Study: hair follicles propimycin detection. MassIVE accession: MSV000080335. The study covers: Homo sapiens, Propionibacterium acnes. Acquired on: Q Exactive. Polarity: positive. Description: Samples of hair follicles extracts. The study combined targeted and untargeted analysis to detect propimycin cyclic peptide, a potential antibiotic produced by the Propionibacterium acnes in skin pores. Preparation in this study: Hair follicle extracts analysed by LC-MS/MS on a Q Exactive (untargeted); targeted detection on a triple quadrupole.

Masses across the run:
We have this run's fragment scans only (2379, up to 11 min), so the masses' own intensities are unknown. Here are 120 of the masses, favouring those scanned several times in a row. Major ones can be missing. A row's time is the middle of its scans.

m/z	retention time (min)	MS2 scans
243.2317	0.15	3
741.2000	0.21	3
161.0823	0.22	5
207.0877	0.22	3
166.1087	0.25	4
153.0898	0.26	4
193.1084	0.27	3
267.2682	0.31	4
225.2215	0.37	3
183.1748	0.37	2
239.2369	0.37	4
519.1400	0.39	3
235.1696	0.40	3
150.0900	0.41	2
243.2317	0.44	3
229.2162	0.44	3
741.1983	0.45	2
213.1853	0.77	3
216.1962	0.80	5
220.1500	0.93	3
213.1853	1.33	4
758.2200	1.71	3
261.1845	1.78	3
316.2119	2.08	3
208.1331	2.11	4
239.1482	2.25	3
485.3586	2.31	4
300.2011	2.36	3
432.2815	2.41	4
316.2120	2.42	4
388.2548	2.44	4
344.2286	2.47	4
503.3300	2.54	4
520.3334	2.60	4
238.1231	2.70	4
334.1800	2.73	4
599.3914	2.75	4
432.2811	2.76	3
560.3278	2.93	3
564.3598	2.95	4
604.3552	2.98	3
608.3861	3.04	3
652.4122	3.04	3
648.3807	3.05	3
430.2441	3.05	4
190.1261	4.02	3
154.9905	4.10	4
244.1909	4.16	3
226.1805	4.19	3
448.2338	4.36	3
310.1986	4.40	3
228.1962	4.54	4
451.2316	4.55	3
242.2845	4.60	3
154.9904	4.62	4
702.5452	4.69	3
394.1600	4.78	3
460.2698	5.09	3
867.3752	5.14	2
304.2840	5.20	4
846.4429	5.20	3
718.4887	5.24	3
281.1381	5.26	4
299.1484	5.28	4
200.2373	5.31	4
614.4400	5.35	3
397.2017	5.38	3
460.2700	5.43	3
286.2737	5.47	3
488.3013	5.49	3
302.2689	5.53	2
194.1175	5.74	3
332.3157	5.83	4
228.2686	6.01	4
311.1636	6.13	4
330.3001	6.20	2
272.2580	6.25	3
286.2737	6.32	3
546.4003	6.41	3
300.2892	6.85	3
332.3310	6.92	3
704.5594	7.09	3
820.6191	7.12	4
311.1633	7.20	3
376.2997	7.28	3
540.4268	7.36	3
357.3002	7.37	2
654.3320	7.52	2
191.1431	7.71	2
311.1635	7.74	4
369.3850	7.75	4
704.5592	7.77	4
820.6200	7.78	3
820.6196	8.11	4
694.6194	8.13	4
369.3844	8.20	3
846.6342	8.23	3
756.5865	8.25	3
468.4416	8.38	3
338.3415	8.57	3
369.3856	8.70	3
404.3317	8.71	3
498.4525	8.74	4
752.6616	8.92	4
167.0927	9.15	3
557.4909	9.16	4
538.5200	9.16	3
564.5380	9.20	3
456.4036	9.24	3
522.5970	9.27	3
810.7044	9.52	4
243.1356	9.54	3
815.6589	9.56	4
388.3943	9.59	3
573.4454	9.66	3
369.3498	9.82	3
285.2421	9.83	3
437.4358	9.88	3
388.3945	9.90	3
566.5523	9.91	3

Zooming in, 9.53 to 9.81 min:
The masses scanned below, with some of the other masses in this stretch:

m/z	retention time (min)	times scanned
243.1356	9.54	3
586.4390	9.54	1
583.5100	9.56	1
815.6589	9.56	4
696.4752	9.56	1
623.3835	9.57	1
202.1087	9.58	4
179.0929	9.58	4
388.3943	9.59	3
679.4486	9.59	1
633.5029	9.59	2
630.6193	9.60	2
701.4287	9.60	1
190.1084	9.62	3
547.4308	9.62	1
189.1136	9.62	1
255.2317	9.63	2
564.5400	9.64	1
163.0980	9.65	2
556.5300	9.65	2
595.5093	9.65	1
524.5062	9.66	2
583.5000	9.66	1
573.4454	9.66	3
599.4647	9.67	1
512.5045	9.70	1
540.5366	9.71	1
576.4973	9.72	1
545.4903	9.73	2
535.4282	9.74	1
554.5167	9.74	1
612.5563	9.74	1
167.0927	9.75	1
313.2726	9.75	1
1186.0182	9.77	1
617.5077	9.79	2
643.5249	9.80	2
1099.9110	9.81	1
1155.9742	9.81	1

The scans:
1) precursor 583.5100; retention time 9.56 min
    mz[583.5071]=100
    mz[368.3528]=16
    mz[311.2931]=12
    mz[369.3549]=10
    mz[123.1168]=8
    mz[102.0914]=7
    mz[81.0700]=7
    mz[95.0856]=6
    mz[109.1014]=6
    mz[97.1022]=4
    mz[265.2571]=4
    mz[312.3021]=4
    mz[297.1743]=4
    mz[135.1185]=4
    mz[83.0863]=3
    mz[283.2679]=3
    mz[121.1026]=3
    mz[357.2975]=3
Small ions: 123.1168 C9H15+, 109.1014 C8H13+, 97.1022 C7H13+, 95.0856 C7H11+, 83.0863 C6H11+, 81.0700 C6H9+.

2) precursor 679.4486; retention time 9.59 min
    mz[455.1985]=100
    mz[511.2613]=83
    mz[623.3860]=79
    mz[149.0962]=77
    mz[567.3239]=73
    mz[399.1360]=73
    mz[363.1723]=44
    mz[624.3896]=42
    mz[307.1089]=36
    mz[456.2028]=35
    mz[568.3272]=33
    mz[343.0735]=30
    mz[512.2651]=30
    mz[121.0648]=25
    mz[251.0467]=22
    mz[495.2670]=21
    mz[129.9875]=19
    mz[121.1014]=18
Precursor loses C4H8 to 623.3860. Small ions: 121.1014 C9H13+.

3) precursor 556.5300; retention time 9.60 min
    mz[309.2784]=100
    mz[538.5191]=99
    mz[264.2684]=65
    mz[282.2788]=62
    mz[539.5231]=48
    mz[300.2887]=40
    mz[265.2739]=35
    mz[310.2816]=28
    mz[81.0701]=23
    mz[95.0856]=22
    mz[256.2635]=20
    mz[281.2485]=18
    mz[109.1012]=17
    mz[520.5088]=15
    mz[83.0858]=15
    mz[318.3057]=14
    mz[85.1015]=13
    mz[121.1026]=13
Tentative composition C34H70NO4+.
Peak assignments:
  538.5191 C34H68NO3+ (H2O lost)
  520.5088 C34H66NO2+ (2 H2O lost)
  300.2887 C18H38NO2+
  282.2788 C18H36NO+
  281.2485 C18H33O2+
  264.2684 C18H34N+
  256.2635 C16H34NO+
  109.1012 C8H13+
  95.0856 C7H11+
  85.1015 C6H13+
  83.0858 C6H11+
  81.0701 C6H9+

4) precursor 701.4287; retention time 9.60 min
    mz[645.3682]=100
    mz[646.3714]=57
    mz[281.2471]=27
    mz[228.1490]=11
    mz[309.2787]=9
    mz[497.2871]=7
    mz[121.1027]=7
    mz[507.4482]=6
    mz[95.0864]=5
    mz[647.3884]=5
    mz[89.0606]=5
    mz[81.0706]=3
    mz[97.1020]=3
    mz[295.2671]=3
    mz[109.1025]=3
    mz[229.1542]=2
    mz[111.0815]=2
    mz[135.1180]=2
Precursor loses C4H8 to 645.3682. Small ions: 95.0864 C7H11+, 89.0606 C4H9O2+.

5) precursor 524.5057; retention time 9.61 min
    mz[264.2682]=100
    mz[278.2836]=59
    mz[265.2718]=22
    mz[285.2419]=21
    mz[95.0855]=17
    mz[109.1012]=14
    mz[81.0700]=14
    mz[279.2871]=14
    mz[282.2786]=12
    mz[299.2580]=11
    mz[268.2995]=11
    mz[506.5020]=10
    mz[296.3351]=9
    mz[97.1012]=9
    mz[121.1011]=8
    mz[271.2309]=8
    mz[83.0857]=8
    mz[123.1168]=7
ceramide; Cer 33:1;O2; C33H65NO3; [M+H]+.
Peak assignments:
  299.2580 C18H35O3+
  285.2419 C17H33O3+
  282.2786 C18H36NO+
  278.2836 C19H36N+
  268.2995 C18H38N+
  264.2682 C18H34N+
  123.1168 C9H15+
  121.1011 C9H13+
  109.1012 C8H13+
  97.1012 C7H13+
  95.0855 C7H11+
  83.0857 C6H11+
  81.0700 C6H9+

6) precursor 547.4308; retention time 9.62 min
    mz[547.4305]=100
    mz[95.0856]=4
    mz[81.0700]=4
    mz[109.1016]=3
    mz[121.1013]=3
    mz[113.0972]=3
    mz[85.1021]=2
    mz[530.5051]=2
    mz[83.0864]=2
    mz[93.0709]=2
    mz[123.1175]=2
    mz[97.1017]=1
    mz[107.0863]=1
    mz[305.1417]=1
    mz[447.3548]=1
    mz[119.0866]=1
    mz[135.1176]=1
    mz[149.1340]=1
Small ions: 135.1176 C10H15+, 123.1175 C9H15+, 121.1013 C9H13+, 119.0866 C9H11+, 113.0972 C7H13O+, 109.1016 C8H13+, 107.0863 C8H11+, 97.1017 C7H13+, 95.0856 C7H11+, 93.0709 C7H9+, 85.1021 C6H13+, 83.0864 C6H11+, 81.0700 C6H9+. Ranked ion formulas (unconfirmed): C29H59N2O7+, score 0.12.

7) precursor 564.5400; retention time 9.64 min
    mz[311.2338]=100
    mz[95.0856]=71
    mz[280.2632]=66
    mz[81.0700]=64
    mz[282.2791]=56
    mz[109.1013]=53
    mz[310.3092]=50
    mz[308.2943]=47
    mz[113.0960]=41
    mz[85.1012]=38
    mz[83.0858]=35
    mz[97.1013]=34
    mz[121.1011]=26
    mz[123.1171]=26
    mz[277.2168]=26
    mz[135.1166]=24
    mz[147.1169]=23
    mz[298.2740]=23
Small ions: 147.1169 C11H15+, 135.1166 C10H15+, 123.1171 C9H15+, 121.1011 C9H13+, 109.1013 C8H13+, 97.1013 C7H13+, 95.0856 C7H11+, 85.1012 C6H13+, 83.0858 C6H11+, 81.0700 C6H9+.

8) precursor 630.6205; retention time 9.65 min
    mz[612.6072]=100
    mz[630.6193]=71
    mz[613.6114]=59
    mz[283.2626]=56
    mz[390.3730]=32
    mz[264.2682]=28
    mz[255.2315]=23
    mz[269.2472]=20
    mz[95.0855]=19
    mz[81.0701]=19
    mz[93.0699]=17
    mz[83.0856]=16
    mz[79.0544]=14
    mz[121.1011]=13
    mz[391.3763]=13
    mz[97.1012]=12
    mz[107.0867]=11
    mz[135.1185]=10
Tentatively the lipid Cer 42:2;O2 (C42H81NO3, [M+H-H2O]+). This scan alone may not settle the call.
Peak assignments:
  630.6193 precursor
  613.6114 C42H79NO+•
  612.6072 C42H78NO+ (H2O lost)
  390.3730 C26H48NO+
  283.2626 C18H35O2+
  269.2472 C17H33O2+
  264.2682 C18H34N+
  255.2315 C16H31O2+
  121.1011 C9H13+
  107.0867 C8H11+
  97.1012 C7H13+
  95.0855 C7H11+
  93.0699 C7H9+
  83.0856 C6H11+
  81.0701 C6H9+
  79.0544 C6H7+

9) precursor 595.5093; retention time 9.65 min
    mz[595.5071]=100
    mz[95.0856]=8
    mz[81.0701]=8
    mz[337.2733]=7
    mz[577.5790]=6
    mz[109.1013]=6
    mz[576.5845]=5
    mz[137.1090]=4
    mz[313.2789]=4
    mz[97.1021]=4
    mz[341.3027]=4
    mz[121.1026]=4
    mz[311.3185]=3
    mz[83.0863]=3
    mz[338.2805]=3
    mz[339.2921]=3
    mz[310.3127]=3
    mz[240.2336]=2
Small ions: 109.1013 C8H13+, 97.1021 C7H13+, 95.0856 C7H11+, 83.0863 C6H11+, 81.0701 C6H9+.

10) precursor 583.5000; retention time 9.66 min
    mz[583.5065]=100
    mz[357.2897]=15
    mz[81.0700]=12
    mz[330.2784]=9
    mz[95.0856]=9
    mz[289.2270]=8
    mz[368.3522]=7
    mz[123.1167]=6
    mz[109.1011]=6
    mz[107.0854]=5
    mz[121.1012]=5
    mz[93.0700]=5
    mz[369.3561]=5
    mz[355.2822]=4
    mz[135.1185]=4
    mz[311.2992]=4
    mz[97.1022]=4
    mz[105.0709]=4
Small ions: 123.1167 C9H15+, 121.1012 C9H13+, 109.1011 C8H13+, 107.0854 C8H11+, 105.0709 C8H9+, 97.1022 C7H13+, 95.0856 C7H11+, 93.0700 C7H9+, 81.0700 C6H9+.

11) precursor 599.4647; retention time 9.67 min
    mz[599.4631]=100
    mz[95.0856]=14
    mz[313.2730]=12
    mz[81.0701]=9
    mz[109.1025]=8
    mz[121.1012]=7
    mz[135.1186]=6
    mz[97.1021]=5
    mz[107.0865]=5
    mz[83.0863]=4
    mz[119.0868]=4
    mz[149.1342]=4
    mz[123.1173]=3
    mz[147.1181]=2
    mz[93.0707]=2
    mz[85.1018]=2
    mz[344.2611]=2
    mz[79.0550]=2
Tentative composition C36H64NaO5+.
Peak assignments:
  599.4631 precursor
  313.2730 C19H37O3+
  123.1173 C9H15+
  121.1012 C9H13+
  107.0865 C8H11+
  97.1021 C7H13+
  95.0856 C7H11+
  93.0707 C7H9+
  85.1018 C6H13+
  83.0863 C6H11+
  81.0701 C6H9+
  79.0550 C6H7+

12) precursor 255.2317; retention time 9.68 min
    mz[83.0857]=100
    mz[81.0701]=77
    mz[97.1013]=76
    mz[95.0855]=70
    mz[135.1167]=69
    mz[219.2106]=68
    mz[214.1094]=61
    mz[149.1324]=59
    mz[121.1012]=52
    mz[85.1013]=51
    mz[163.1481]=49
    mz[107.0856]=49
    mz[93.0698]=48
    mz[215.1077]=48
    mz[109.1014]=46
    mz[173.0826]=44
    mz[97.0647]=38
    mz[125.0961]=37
The ion is C16H31O2+. Class: Fatty Acyls.
Peak assignments:
  219.2106 C16H27+ (2 H2O lost)
  135.1167 C10H15+
  125.0961 C8H13O+
  121.1012 C9H13+
  109.1014 C8H13+
  107.0856 C8H11+
  97.1013 C7H13+
  97.0647 C6H9O+
  95.0855 C7H11+
  93.0698 C7H9+
  85.1013 C6H13+
  83.0857 C6H11+
  81.0701 C6H9+

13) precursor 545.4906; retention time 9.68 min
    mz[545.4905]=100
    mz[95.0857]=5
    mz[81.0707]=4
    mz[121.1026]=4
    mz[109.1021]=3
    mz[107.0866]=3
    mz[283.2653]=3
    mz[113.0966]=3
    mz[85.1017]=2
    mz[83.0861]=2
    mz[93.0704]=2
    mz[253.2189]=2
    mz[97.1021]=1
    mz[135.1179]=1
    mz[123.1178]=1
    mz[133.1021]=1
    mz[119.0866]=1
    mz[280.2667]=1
Tentatively the lipid FA 36:3;O2 (C36H66O4, [M+H-H2O]+). This scan alone may not settle the call.
Peak assignments:
  545.4905 precursor
  135.1179 C10H15+
  133.1021 C10H13+
  123.1178 C9H15+
  119.0866 C9H11+
  113.0966 C7H13O+
  109.1021 C8H13+
  107.0866 C8H11+
  97.1021 C7H13+
  95.0857 C7H11+
  93.0704 C7H9+
  85.1017 C6H13+
  83.0861 C6H11+
  81.0707 C6H9+

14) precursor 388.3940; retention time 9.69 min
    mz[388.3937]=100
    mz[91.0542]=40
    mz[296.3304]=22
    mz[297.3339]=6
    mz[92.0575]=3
[M]+ of C27H50N: N-Benzyldimethylstearyl ammonium, CCCCCCCCCCCCCCCCCC[N+](C)(C)Cc1ccccc1, or an isomer much like it.
Peak assignments:
  388.3937 precursor
  296.3304 C20H42N+ (C7H8 lost)
  91.0542 C7H7+

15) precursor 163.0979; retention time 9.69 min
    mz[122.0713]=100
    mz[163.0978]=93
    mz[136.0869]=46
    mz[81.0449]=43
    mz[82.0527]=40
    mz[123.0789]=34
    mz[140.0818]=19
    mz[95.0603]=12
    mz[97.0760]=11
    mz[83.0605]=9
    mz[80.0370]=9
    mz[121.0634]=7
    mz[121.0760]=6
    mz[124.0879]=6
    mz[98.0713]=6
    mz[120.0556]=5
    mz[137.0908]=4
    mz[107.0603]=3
The ion is C8H11N4+.
Peak assignments:
  163.0978 precursor
  136.0869 C7H10N3+ (HCN lost)
  124.0879 C6H10N3+ (C2HN lost)
  123.0789 C6H9N3+•
  122.0713 C6H8N3+ (C2H3N lost)
  121.0760 C7H9N2+ (CH2N2 lost)
  120.0556 C6H6N3+ (C2H5N lost)
  98.0713 C4H8N3+ (C4H3N lost)
  97.0760 C5H9N2+ (C3H2N2 lost)
  95.0603 C5H7N2+ (C3H4N2 lost)
  83.0605 C4H7N2+ (C4H4N2 lost)
  81.0449 C4H5N2+ (C4H6N2 lost)

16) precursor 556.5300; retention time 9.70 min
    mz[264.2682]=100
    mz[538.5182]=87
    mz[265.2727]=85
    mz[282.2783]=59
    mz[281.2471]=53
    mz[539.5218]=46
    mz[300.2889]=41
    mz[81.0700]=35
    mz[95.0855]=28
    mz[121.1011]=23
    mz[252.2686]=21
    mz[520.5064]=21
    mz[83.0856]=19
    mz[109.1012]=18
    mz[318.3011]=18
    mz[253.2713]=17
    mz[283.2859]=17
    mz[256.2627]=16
Tentatively the lipid Cer 34:0;O3 (C34H69NO4, [M+H]+).
Peak assignments:
  538.5182 C34H68NO3+ (H2O lost)
  520.5064 C34H66NO2+ (2 H2O lost)
  318.3011 C18H40NO3+
  300.2889 C18H38NO2+
  282.2783 C18H36NO+
  281.2471 C18H33O2+
  264.2682 C18H34N+
  256.2627 C16H34NO+
  252.2686 C17H34N+
  121.1011 C9H13+
  109.1012 C8H13+
  95.0855 C7H11+
  83.0856 C6H11+
  81.0700 C6H9+

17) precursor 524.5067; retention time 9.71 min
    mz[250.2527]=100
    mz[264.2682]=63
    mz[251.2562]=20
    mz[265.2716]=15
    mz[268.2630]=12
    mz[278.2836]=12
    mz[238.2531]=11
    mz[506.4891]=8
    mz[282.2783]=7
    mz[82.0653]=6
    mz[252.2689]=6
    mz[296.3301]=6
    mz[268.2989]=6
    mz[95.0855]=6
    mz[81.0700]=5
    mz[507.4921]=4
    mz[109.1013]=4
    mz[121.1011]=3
Fragments are those of a ceramide. Mass fits Cer 33:1;O2, C33H65NO3, as [M+H]+.
Peak assignments:
  296.3301 C20H42N+
  282.2783 C18H36NO+
  278.2836 C19H36N+
  268.2989 C18H38N+
  268.2630 C17H34NO+
  264.2682 C18H34N+
  252.2689 C17H34N+
  250.2527 C17H32N+
  238.2531 C16H32N+
  109.1013 C8H13+
  95.0855 C7H11+
  82.0653 C5H8N+
  81.0700 C6H9+

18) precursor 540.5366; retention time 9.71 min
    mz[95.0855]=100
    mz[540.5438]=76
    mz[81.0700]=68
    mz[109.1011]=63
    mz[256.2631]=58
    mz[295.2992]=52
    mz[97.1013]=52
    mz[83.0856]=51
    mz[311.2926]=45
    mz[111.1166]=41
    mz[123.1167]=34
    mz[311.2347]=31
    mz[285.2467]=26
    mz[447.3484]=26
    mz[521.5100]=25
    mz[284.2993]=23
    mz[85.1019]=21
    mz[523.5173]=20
Ranked ion formulas (unconfirmed): C34H70NO3+, score 0.73. Top candidate: [M+H]+ of C34H69NO3. If C34H70NO3+: fragments: 311.2926 C20H39O2+, 295.2992 C20H39O+, 256.2631 C16H34NO+, 123.1167 C9H15+, 111.1166 C8H15+, 109.1011 C8H13+, 97.1013 C7H13+, 95.0855 C7H11+, 85.1019 C6H13+, 83.0856 C6H11+, 81.0700 C6H9+.

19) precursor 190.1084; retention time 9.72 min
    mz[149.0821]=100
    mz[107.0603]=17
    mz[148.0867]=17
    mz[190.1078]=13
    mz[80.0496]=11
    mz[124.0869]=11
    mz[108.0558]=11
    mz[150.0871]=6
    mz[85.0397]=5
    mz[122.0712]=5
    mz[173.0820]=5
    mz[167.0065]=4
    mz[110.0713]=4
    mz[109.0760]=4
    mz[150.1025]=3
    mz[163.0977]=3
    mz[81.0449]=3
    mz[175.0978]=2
The ion is C9H12N5+.
Peak assignments:
  190.1078 precursor
  173.0820 C9H9N4+ (NH3 lost)
  149.0821 C7H9N4+ (C2H3N lost)
  148.0867 C8H10N3+ (CH2N2 lost)
  124.0869 C6H10N3+ (C3H2N2 lost)
  122.0712 C6H8N3+ (C3H4N2 lost)
  110.0713 C5H8N3+ (C4H4N2 lost)
  108.0558 C5H6N3+ (C4H6N2 lost)
  107.0603 C6H7N2+ (C3H5N3 lost)
  80.0496 C5H6N+

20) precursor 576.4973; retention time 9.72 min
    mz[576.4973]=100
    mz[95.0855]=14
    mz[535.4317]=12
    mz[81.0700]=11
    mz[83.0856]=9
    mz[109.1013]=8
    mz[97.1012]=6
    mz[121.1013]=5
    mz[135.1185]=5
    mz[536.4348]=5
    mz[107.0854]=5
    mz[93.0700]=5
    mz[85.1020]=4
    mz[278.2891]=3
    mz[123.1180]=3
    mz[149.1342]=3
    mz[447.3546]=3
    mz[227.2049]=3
Tentative composition C36H66NO4+. Another ion of the same compound would help confirm this.
Peak assignments:
  576.4973 precursor
  121.1013 C9H13+
  109.1013 C8H13+
  107.0854 C8H11+
  97.1012 C7H13+
  95.0855 C7H11+
  93.0700 C7H9+
  85.1020 C6H13+
  83.0856 C6H11+
  81.0700 C6H9+

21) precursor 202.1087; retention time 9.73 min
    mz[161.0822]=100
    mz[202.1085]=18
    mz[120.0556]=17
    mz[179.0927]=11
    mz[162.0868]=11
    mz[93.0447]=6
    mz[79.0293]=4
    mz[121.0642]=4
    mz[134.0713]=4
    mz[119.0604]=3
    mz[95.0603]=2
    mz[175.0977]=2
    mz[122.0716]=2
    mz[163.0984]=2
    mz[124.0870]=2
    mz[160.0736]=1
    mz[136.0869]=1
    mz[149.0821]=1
The ion is C10H12N5+.
Peak assignments:
  202.1085 precursor
  161.0822 C8H9N4+ (C2H3N lost)
  120.0556 C6H6N3+ (C4H6N2 lost)
  93.0447 C5H5N2+
  79.0293 C4H3N2+

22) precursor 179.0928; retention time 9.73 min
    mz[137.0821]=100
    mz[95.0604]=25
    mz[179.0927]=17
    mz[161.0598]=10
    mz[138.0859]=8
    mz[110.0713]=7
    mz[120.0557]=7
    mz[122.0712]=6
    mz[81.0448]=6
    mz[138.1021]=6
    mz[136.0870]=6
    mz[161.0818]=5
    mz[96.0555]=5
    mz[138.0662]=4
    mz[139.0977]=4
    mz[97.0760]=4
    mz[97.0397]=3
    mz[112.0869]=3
The ion is C8H11N4O+.
Peak assignments:
  179.0927 precursor
  161.0818 C8H9N4+ (H2O lost)
  138.0662 C6H8N3O+ (C2H3N lost)
  137.0821 C6H9N4+ (C2H2O lost)
  136.0870 C7H10N3+ (HNCO lost)
  122.0712 C6H8N3+ (C2H3NO lost)
  120.0557 C6H6N3+ (C2H5NO lost)
  110.0713 C5H8N3+ (C3H3NO lost)
  96.0555 C4H6N3+ (C4H5NO lost)
  95.0604 C5H7N2+ (C3H4N2O lost)
  81.0448 C4H5N2+ (C4H6N2O lost)

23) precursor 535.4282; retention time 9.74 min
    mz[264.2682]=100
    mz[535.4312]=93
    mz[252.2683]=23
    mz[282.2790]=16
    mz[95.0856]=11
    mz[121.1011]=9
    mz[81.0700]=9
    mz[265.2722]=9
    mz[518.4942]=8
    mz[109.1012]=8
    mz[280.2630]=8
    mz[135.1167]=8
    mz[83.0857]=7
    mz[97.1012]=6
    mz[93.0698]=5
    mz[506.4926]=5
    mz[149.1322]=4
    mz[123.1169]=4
Small ions: 135.1167 C10H15+, 121.1011 C9H13+, 109.1012 C8H13+, 97.1012 C7H13+, 95.0856 C7H11+, 83.0857 C6H11+, 81.0700 C6H9+.

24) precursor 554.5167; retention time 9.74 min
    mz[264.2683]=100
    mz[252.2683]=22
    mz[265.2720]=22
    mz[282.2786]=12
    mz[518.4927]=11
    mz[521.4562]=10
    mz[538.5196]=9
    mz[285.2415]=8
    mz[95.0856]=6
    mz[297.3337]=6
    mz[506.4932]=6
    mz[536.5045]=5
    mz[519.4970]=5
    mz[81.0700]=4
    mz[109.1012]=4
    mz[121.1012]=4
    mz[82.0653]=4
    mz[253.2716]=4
Tentatively the lipid Cer 34:1;O3 (C34H67NO4, [M+H]+).
Peak assignments:
  536.5045 C34H66NO3+ (H2O lost)
  518.4927 C34H64NO2+ (2 H2O lost)
  506.4932 C33H64NO2+ (CH4O2 lost)
  285.2415 C17H33O3+
  282.2786 C18H36NO+
  264.2683 C18H34N+
  252.2683 C17H34N+
  121.1012 C9H13+
  109.1012 C8H13+
  95.0856 C7H11+
  82.0653 C5H8N+
  81.0700 C6H9+

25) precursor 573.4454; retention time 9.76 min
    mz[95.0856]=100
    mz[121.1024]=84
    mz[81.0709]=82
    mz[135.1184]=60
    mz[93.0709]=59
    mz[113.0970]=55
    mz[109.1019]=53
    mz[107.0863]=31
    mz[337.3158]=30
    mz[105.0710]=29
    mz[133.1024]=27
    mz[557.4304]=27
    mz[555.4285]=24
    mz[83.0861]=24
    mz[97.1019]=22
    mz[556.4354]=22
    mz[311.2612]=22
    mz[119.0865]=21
Likely formula C34H62O5 ([M+Na]+, ion C34H62NaO5+).
Peak assignments:
  119.0865 C9H11+
  113.0970 C7H13O+
  109.1019 C8H13+
  107.0863 C8H11+
  105.0710 C8H9+
  97.1019 C7H13+
  95.0856 C7H11+
  93.0709 C7H9+
  83.0861 C6H11+
  81.0709 C6H9+

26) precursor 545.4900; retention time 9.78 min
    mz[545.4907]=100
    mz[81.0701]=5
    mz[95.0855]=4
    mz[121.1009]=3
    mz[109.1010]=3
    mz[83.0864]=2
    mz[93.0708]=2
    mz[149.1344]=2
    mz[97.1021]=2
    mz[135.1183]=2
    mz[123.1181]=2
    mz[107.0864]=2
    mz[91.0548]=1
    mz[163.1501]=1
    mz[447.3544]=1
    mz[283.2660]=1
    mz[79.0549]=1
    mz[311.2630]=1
Tentatively the lipid FA 36:3;O2 (C36H66O4, [M+H-H2O]+).
Peak assignments:
  545.4907 precursor
  121.1009 C9H13+
  109.1010 C8H13+
  107.0864 C8H11+
  97.1021 C7H13+
  95.0855 C7H11+
  93.0708 C7H9+
  91.0548 C7H7+
  83.0864 C6H11+
  81.0701 C6H9+
  79.0549 C6H7+

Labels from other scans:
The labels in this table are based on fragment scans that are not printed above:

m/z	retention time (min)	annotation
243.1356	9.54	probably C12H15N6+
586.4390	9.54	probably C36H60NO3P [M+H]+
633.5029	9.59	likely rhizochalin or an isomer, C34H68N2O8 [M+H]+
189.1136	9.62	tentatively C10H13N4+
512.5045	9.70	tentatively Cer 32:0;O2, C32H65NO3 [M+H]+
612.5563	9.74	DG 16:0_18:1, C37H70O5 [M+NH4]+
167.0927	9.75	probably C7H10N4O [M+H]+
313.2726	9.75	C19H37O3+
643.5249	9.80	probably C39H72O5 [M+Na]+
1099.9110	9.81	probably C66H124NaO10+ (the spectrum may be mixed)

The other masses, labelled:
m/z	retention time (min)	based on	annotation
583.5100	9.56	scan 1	unknown
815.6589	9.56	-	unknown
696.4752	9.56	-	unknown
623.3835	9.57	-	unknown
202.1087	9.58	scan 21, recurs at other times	C10H12N5+ (perhaps background, or a peak's tail)
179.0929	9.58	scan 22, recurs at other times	C8H11N4O+ (perhaps background, or a peak's tail)
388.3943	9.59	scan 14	N-Benzyldimethylstearyl ammonium or an isomer, C27H50N [M]+, usually a lab contaminant
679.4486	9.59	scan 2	unknown
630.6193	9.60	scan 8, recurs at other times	tentatively Cer 42:2;O2, C42H81NO3 [M+H-H2O]+ (perhaps background, or a peak's tail)
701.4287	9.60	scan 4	unknown
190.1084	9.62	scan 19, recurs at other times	C9H12N5+ (perhaps background, or a peak's tail)
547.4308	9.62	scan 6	unknown
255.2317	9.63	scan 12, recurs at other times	C16H31O2+ (perhaps background, or a peak's tail)
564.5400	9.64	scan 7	unknown
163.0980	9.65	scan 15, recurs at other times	C8H11N4+ (perhaps background, or a peak's tail)
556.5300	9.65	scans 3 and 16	tentatively Cer 34:0;O3, C34H69NO4 [M+H]+
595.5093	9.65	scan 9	unknown
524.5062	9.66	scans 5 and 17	Cer 33:1;O2, C33H65NO3 [M+H]+
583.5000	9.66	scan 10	unknown
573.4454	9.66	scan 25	probably C34H62O5 [M+Na]+
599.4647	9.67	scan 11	tentatively C36H64NaO5+
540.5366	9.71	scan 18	unknown
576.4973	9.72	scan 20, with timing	tentatively C36H66NO4+, though it may just be [M+Na]+ of the molecule that gives 554.5167 (tentatively Cer 34:1;O3)
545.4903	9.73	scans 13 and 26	tentatively FA 36:3;O2, C36H66O4 [M+H-H2O]+
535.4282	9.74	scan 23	unknown
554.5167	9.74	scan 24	tentatively Cer 34:1;O3, C34H67NO4 [M+H]+
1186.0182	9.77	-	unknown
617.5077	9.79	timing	probably [M+Na]+ of the molecule that gives 612.5563 (DG 16:0_18:1)
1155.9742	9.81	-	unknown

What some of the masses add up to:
- At 9.74 min, 2 masses probably come from one molecule, DG 16:0_18:1 (C37H70O5): 612.5563 [M+NH4]+ and 617.5077 [M+Na]+.